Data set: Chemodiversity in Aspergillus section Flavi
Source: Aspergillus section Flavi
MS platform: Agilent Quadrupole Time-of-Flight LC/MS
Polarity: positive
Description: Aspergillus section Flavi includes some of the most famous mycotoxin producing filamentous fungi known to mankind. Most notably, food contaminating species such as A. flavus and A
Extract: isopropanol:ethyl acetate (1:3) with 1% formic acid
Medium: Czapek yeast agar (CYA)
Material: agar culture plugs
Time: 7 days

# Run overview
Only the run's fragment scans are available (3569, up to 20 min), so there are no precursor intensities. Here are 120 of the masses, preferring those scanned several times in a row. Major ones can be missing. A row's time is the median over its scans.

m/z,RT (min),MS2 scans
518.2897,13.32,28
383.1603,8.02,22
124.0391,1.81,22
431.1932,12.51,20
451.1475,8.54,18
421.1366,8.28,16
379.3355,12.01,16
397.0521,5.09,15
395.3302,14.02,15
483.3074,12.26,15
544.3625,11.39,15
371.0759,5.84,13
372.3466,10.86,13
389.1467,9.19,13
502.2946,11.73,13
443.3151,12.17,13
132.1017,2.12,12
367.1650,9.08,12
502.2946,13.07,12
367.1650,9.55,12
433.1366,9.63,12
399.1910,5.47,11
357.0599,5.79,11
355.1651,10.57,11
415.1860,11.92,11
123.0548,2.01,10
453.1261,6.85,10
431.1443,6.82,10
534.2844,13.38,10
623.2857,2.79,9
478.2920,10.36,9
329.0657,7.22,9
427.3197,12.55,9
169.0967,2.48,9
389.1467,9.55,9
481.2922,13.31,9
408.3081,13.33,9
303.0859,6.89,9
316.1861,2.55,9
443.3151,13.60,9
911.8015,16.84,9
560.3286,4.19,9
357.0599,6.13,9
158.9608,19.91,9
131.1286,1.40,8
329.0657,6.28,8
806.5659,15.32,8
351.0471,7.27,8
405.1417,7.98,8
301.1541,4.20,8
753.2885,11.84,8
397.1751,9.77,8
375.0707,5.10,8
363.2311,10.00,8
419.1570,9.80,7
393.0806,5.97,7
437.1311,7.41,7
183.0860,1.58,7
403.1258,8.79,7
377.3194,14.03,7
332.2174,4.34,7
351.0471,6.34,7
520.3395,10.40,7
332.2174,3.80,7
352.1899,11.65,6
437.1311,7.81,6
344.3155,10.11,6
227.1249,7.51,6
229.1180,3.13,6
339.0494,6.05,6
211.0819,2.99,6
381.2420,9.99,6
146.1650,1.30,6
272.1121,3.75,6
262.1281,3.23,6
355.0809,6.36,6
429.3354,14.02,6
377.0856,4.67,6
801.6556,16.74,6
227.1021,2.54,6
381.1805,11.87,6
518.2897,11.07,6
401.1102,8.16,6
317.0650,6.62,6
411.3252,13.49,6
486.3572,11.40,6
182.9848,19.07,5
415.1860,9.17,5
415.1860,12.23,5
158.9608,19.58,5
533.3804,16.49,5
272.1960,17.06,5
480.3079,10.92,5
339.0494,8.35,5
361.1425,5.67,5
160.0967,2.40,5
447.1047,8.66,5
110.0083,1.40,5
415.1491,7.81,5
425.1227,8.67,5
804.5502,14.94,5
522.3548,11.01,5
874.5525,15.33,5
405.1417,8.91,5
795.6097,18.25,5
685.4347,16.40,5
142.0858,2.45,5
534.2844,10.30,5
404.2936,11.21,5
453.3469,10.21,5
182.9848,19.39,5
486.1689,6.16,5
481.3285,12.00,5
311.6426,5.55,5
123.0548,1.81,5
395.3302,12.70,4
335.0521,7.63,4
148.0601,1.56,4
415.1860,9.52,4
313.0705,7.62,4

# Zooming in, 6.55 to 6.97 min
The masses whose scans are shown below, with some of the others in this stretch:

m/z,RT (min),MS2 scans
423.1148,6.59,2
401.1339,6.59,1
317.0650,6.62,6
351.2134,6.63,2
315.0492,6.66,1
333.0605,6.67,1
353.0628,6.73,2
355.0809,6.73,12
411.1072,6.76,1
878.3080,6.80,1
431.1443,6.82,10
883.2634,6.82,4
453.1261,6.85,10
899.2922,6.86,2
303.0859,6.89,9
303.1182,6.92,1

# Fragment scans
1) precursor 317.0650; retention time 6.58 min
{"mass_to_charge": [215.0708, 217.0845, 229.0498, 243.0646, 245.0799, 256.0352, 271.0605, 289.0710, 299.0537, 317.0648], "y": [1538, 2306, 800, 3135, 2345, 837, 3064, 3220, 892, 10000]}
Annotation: Ion formula C16H13O7+; adduct and structure open.

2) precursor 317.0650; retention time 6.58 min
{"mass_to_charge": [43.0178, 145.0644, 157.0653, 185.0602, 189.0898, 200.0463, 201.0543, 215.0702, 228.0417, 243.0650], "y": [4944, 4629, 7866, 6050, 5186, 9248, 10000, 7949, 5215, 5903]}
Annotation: Ion formula C16H13O7+; adduct and structure open.

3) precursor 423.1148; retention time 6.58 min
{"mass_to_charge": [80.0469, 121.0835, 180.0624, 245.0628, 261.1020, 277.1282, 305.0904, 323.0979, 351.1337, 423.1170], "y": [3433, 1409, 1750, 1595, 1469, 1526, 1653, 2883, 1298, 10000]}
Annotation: C20H20N2NaO7+; most likely C20H20N2O7 as [M+Na]+. No structure assigned. This ion alone may not settle the call.

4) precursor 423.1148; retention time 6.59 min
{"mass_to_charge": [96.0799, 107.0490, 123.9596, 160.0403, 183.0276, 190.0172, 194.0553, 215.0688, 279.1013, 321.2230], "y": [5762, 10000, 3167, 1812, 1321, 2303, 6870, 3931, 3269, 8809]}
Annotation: C20H20N2NaO7+; most likely C20H20N2O7 as [M+Na]+. No structure assigned. This ion alone may not settle the call.

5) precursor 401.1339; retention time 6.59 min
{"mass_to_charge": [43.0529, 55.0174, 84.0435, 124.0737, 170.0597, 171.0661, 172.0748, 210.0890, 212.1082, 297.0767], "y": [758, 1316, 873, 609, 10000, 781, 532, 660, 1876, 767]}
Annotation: Elutes with scan 3, and the two masses fit one molecule, C20H20N2O7, as [M+Na]+ there and [M+H]+ here. That would make the ion C20H21N2O7+.
Possible structures for C20H20N2O7 [M+H]+ (probability): 2-demethylsperadine F, CC(=O)C1(O)C(=O)N2C(C)(C)C3Cc4cccc5c4C4(OC1(O)C2(O)C34)C(=O)N5, p=0.21; COC(=O)CN1C(=O)C2(C(C(C)=O)=C(C)OC(N)=C2C(=O)OC)c2ccccc21, p=0.07; Chrundudine H, CC1(O)OC23C(=O)OC45C(=O)Nc6cccc(c64)CC(C52)C(C)(C)N3C(=O)C1O, p=0.04; other, p=0.68

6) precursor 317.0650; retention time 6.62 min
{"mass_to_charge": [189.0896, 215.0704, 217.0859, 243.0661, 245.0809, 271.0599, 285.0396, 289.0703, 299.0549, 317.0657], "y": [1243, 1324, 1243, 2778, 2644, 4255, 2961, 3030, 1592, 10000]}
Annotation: Fragments: 289.0703 C15H13O6+, 271.0599 C15H11O5+. Ion formula C16H13O7+; adduct and structure open.

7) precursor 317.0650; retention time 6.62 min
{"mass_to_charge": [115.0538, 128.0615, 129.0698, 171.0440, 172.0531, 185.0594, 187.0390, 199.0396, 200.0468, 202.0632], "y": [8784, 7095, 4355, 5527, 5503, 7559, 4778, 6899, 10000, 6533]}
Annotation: Fragment formulas: 185.0594 C12H9O2+, 171.0440 C11H7O2+, 115.0538 C9H7+. Ion formula C16H13O7+; adduct and structure open.

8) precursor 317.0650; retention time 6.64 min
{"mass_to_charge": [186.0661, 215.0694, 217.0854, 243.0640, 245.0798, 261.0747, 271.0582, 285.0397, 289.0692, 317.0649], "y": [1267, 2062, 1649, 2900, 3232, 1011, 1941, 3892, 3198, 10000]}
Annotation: Ion formula C16H13O7+; adduct and structure open.

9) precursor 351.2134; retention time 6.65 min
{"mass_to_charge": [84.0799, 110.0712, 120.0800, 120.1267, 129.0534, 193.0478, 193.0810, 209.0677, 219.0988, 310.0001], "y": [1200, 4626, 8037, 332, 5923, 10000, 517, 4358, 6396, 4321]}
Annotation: By mass alone: 120.0800 C8H10N+, 84.0799 C5H10N+.

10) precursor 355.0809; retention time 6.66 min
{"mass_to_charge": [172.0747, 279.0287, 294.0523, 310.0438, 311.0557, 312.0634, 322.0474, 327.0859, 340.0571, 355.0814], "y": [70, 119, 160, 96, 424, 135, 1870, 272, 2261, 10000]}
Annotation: C19H15O7+; most likely C19H14O7 as [M+H]+. No structure assigned.
Possible structures for C19H14O7 [M+H]+ (probability): COc1c2c(c3oc4cccc(O)c4c(=O)c3c1OC)C1C=COC1O2, p=0.16; COc1ccc(O)c2c(=O)c3c(OC)c4c(cc3oc12)C1C=COC1O4, p=0.07; COc1cccc2oc3c4c(c(O)c(OC)c3c(=O)c12)OC1OC=CC41 (in silico), p=0.06; COc1c(O)ccc2oc3c4c(cc(OC)c3c(=O)c12)OC1OC=CC41 (in silico), p=0.04; other, p=0.67

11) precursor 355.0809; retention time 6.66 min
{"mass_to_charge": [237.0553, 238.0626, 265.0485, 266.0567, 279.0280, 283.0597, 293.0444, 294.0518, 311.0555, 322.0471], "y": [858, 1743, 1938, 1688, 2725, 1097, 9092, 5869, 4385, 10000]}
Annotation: C19H15O7+; most likely C19H14O7 as [M+H]+. No structure assigned.

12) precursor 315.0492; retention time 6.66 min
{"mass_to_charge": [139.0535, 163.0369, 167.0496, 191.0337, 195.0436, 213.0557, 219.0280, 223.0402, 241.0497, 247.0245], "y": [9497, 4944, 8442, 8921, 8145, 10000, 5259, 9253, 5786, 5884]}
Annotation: C16H11O7+; most likely C16H10O7 as [M+H]+. No structure assigned.
Possible structures for C16H10O7 [M+H]+ (probability): Laccaic acid D, Cc1c(C(=O)O)c(O)cc2c1C(=O)c1c(O)cc(O)cc1C2=O, p=0.07; Clostyrylpyrone C, C=C1OC(=O)c2c1cc(=O)oc2C=Cc1cc(O)c(O)c(O)c1, p=0.06; Endocrocin, Cc1cc2c(c(O)c1C(=O)O)C(=O)c1c(O)cc(O)cc1C2=O, p=0.03; other, p=0.84

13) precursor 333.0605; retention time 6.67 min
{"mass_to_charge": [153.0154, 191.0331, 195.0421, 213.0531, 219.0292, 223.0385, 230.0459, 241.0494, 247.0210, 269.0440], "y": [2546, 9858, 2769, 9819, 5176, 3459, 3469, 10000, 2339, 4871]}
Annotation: Peaks explained: 241.0494 C14H9O4+, 213.0531 C13H9O3+, 191.0331 C10H7O4+. Ion formula C16H13O8+; adduct and structure open.

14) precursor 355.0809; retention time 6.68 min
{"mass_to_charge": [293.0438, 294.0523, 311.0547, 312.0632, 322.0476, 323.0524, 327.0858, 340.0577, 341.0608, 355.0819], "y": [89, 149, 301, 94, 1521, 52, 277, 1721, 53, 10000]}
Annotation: C19H15O7+; most likely C19H14O7 as [M+H]+. No structure assigned.
Possible structures for C19H14O7 [M+H]+ (probability): COc1c2c(c3oc4cccc(O)c4c(=O)c3c1OC)C1C=COC1O2, p=0.16; COc1ccc(O)c2c(=O)c3c(OC)c4c(cc3oc12)C1C=COC1O4, p=0.07; COc1cccc2oc3c4c(c(O)c(OC)c3c(=O)c12)OC1OC=CC41 (in silico), p=0.06; COc1c(O)ccc2oc3c4c(cc(OC)c3c(=O)c12)OC1OC=CC41 (in silico), p=0.04; other, p=0.67

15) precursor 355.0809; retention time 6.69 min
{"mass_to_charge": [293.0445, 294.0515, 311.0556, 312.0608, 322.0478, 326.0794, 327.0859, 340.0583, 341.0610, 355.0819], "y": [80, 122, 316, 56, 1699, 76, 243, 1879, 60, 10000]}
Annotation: C19H15O7+; most likely C19H14O7 as [M+H]+. No structure assigned.
Possible structures for C19H14O7 [M+H]+ (probability): COc1c2c(c3oc4cccc(O)c4c(=O)c3c1OC)C1C=COC1O2, p=0.16; COc1ccc(O)c2c(=O)c3c(OC)c4c(cc3oc12)C1C=COC1O4, p=0.07; COc1cccc2oc3c4c(c(O)c(OC)c3c(=O)c12)OC1OC=CC41 (in silico), p=0.06; COc1c(O)ccc2oc3c4c(cc(OC)c3c(=O)c12)OC1OC=CC41 (in silico), p=0.04; other, p=0.67

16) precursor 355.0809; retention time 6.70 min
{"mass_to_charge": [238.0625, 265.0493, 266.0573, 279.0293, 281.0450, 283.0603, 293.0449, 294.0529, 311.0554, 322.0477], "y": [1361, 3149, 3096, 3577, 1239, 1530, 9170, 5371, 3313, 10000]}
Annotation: Assigned product ions: 311.0554 C17H11O6+, 293.0449 C17H9O5+, 283.0603 C16H11O5+, 281.0450 C16H9O5+, 265.0493 C16H9O4+. C19H15O7+; most likely C19H14O7 as [M+H]+. No structure assigned.

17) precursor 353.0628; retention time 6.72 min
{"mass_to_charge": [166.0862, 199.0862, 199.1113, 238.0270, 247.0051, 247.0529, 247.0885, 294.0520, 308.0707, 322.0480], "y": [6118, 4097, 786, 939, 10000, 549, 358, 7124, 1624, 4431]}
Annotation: Ion formula probably C17H14NaO7+. This scan alone may not settle the call. Some main peaks are unassigned, so the spectrum may be mixed.

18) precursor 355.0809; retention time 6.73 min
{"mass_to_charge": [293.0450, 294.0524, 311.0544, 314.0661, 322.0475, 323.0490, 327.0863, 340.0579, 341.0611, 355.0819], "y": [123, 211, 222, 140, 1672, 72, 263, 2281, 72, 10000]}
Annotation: C19H15O7+; most likely C19H14O7 as [M+H]+. No structure assigned.
Possible structures for C19H14O7 [M+H]+ (probability): COc1c2c(c3oc4cccc(O)c4c(=O)c3c1OC)C1C=COC1O2, p=0.16; COc1ccc(O)c2c(=O)c3c(OC)c4c(cc3oc12)C1C=COC1O4, p=0.07; COc1cccc2oc3c4c(c(O)c(OC)c3c(=O)c12)OC1OC=CC41 (in silico), p=0.06; COc1c(O)ccc2oc3c4c(cc(OC)c3c(=O)c12)OC1OC=CC41 (in silico), p=0.04; other, p=0.67

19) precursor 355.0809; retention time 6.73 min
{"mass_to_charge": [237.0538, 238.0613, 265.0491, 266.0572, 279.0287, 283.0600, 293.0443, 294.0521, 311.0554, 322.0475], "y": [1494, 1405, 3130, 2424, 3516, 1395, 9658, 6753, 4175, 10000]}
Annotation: C19H15O7+; most likely C19H14O7 as [M+H]+. No structure assigned.

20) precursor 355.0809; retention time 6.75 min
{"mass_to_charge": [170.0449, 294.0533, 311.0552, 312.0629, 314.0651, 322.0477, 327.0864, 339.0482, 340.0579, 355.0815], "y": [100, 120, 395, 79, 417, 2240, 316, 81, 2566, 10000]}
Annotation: Fragments: 327.0864 C18H15O6+, 311.0552 C17H11O6+. C19H15O7+; most likely C19H14O7 as [M+H]+. No structure assigned.
Possible structures for C19H14O7 [M+H]+ (probability): COc1c2c(c3oc4cccc(O)c4c(=O)c3c1OC)C1C=COC1O2, p=0.16; COc1ccc(O)c2c(=O)c3c(OC)c4c(cc3oc12)C1C=COC1O4, p=0.07; COc1cccc2oc3c4c(c(O)c(OC)c3c(=O)c12)OC1OC=CC41 (in silico), p=0.06; COc1c(O)ccc2oc3c4c(cc(OC)c3c(=O)c12)OC1OC=CC41 (in silico), p=0.04; other, p=0.67

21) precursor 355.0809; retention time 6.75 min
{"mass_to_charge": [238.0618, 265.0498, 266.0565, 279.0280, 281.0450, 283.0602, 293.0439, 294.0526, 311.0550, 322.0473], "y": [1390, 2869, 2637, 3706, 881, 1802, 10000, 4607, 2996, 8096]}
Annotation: Fragment formulas: 311.0550 C17H11O6+, 293.0439 C17H9O5+, 283.0602 C16H11O5+, 281.0450 C16H9O5+, 265.0498 C16H9O4+. C19H15O7+; most likely C19H14O7 as [M+H]+. No structure assigned.

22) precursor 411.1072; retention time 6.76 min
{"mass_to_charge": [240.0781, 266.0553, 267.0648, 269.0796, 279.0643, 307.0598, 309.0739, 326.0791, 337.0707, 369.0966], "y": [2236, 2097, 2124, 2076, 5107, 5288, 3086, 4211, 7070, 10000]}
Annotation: Assigned ions: 369.0966 C20H17O7+, 337.0707 C19H13O6+, 307.0598 C18H11O5+. C22H19O8+; most likely C22H18O8 as [M+H]+. No structure assigned.

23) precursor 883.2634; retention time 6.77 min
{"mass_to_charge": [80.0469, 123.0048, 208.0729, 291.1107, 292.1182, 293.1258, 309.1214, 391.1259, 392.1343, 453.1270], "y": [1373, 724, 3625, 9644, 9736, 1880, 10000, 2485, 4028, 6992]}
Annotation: Ion formula probably C42H44N4NaO16+.

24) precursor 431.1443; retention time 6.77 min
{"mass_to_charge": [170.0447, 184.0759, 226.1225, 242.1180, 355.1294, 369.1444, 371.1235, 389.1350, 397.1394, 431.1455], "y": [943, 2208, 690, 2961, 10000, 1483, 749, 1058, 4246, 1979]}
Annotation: C21H23N2O8+; most likely C21H22N2O8 as [M+H]+. No structure assigned.

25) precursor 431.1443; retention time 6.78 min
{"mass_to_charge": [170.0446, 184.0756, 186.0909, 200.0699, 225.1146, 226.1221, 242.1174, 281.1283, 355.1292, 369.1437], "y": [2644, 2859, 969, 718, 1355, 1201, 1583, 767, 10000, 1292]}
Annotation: C21H23N2O8+; most likely C21H22N2O8 as [M+H]+. No structure assigned.

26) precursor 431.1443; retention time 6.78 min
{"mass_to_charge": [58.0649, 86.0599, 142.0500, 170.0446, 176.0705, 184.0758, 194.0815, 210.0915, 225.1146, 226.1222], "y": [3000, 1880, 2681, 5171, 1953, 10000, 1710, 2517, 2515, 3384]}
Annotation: Formula candidates: C21H23N2O8+ 0.81. Top candidate: [M+H]+ of C21H22N2O8. Assuming C21H23N2O8+: fragments: 184.0758 C12H10NO+, 170.0446 C7H8NO4+.

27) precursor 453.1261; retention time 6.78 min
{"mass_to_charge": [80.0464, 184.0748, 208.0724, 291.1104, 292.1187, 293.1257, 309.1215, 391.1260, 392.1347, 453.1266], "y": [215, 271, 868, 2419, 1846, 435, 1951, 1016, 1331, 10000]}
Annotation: Elutes with scan 24, and together they fit one molecule, C21H22N2O8, as [M+H]+ there and [M+Na]+ here. That would make the ion C21H22N2NaO8+.

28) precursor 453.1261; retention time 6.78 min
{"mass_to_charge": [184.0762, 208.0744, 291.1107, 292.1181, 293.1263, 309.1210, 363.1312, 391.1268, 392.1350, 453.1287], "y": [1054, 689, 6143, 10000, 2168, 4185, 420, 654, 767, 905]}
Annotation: Appears at about the same time as scan 24, and together they fit one molecule, C21H22N2O8, as [M+H]+ there and [M+Na]+ here. So this ion is probably C21H22N2NaO8+.

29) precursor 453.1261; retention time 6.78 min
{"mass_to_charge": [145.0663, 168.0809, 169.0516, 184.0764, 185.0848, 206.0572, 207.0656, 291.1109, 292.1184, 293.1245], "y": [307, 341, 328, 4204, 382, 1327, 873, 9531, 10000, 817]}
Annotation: Elutes with scan 24, and together they fit one molecule, C21H22N2O8, as [M+H]+ there and [M+Na]+ here. Going by this scan only: Formula candidates: C19H25N4O5S2+ 0.11.

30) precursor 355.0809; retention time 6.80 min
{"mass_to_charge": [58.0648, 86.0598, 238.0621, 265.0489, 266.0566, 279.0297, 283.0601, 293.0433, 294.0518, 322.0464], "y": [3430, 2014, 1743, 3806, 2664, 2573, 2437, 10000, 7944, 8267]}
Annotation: C19H15O7+; most likely C19H14O7 as [M+H]+. No structure assigned.

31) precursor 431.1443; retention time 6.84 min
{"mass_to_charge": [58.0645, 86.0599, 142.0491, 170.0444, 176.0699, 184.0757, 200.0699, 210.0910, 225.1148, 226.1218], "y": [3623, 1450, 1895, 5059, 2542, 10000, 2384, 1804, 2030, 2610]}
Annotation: Formula candidates: C21H23N2O8+ 0.80. Top candidate: [M+H]+ of C21H22N2O8. By mass alone: 142.0491 C6H8NO3+, 86.0599 C4H8NO+, 58.0645 C3H8N+.

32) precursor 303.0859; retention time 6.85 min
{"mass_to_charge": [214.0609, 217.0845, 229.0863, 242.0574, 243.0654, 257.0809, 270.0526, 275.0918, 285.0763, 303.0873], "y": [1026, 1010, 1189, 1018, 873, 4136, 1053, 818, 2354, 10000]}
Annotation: C16H15O6+; most likely C16H14O6 as [M+H]+. No structure assigned.

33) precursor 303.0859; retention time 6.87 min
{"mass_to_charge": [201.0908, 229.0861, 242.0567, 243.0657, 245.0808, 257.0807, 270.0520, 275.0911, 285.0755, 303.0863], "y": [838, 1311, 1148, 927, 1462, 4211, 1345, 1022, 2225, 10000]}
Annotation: C16H15O6+; most likely C16H14O6 as [M+H]+. No structure assigned.

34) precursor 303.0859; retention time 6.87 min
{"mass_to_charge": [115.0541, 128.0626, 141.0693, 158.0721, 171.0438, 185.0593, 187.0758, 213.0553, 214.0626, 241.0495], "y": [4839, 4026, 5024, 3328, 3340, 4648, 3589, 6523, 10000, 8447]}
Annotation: Assigned product ions: 241.0495 C14H9O4+, 187.0758 C12H11O2+, 185.0593 C12H9O2+, 171.0438 C11H7O2+, 141.0693 C11H9+, 115.0541 C9H7+. C16H15O6+; most likely C16H14O6 as [M+H]+. No structure assigned.
Possible structures for C16H14O6 [M+H]+ (probability): Parasiticol, COc1cc2c(c3oc(=O)cc(CCO)c13)C1C=COC1O2, p=0.18; other, p=0.82

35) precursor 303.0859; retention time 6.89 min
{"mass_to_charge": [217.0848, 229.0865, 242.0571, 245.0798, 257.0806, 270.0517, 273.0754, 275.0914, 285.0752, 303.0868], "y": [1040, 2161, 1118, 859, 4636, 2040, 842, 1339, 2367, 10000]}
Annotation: C16H15O6+; most likely C16H14O6 as [M+H]+. No structure assigned.

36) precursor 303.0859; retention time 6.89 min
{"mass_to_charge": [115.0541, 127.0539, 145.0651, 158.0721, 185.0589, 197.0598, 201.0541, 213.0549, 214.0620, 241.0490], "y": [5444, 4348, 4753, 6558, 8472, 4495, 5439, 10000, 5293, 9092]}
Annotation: C16H15O6+; most likely C16H14O6 as [M+H]+. No structure assigned.
Possible structures for C16H14O6 [M+H]+ (probability): Parasiticol, COc1cc2c(c3oc(=O)cc(CCO)c13)C1C=COC1O2, p=0.18; other, p=0.82

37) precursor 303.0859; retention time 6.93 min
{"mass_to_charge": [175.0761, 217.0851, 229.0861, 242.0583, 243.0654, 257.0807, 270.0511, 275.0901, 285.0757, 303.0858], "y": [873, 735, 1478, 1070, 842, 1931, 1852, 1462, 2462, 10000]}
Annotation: C16H15O6+; most likely C16H14O6 as [M+H]+. No structure assigned.

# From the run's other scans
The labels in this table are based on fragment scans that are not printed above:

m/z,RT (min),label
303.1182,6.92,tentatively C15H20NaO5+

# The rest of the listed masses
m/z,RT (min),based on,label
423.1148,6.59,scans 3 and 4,probably C20H20N2O7 [M+Na]+
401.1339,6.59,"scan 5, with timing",probably [M+H]+ of the molecule that gives 423.1148 (C20H20N2O7)
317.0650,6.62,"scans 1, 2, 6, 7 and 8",C16H13O7+
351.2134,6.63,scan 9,unknown
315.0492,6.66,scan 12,probably C16H10O7 [M+H]+
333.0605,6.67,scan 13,C16H13O8+
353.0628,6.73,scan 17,tentatively C17H14NaO7+ (the spectrum may be mixed)
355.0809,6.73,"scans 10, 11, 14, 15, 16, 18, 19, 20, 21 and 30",probably C19H14O7 [M+H]+
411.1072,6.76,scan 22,probably C22H18O8 [M+H]+
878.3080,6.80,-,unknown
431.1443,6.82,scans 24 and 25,probably C21H22N2O8 [M+H]+
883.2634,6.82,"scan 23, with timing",probably [2M+Na]+ of the molecule that gives 431.1443 (C21H22N2O8)
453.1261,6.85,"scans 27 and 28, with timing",probably [M+Na]+ of the molecule that gives 431.1443 (C21H22N2O8)
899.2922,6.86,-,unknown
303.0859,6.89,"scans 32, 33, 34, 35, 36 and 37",probably C16H14O6 [M+H]+

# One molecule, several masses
- At 6.59 min, 2 masses probably come from one molecule, C20H20N2O7: 423.1148 [M+Na]+ and 401.1339 [M+H]+.
- At 6.82 min, 3 masses probably come from one molecule, C21H22N2O8: 431.1443 [M+H]+, 453.1261 [M+Na]+ and 883.2634 [2M+Na]+.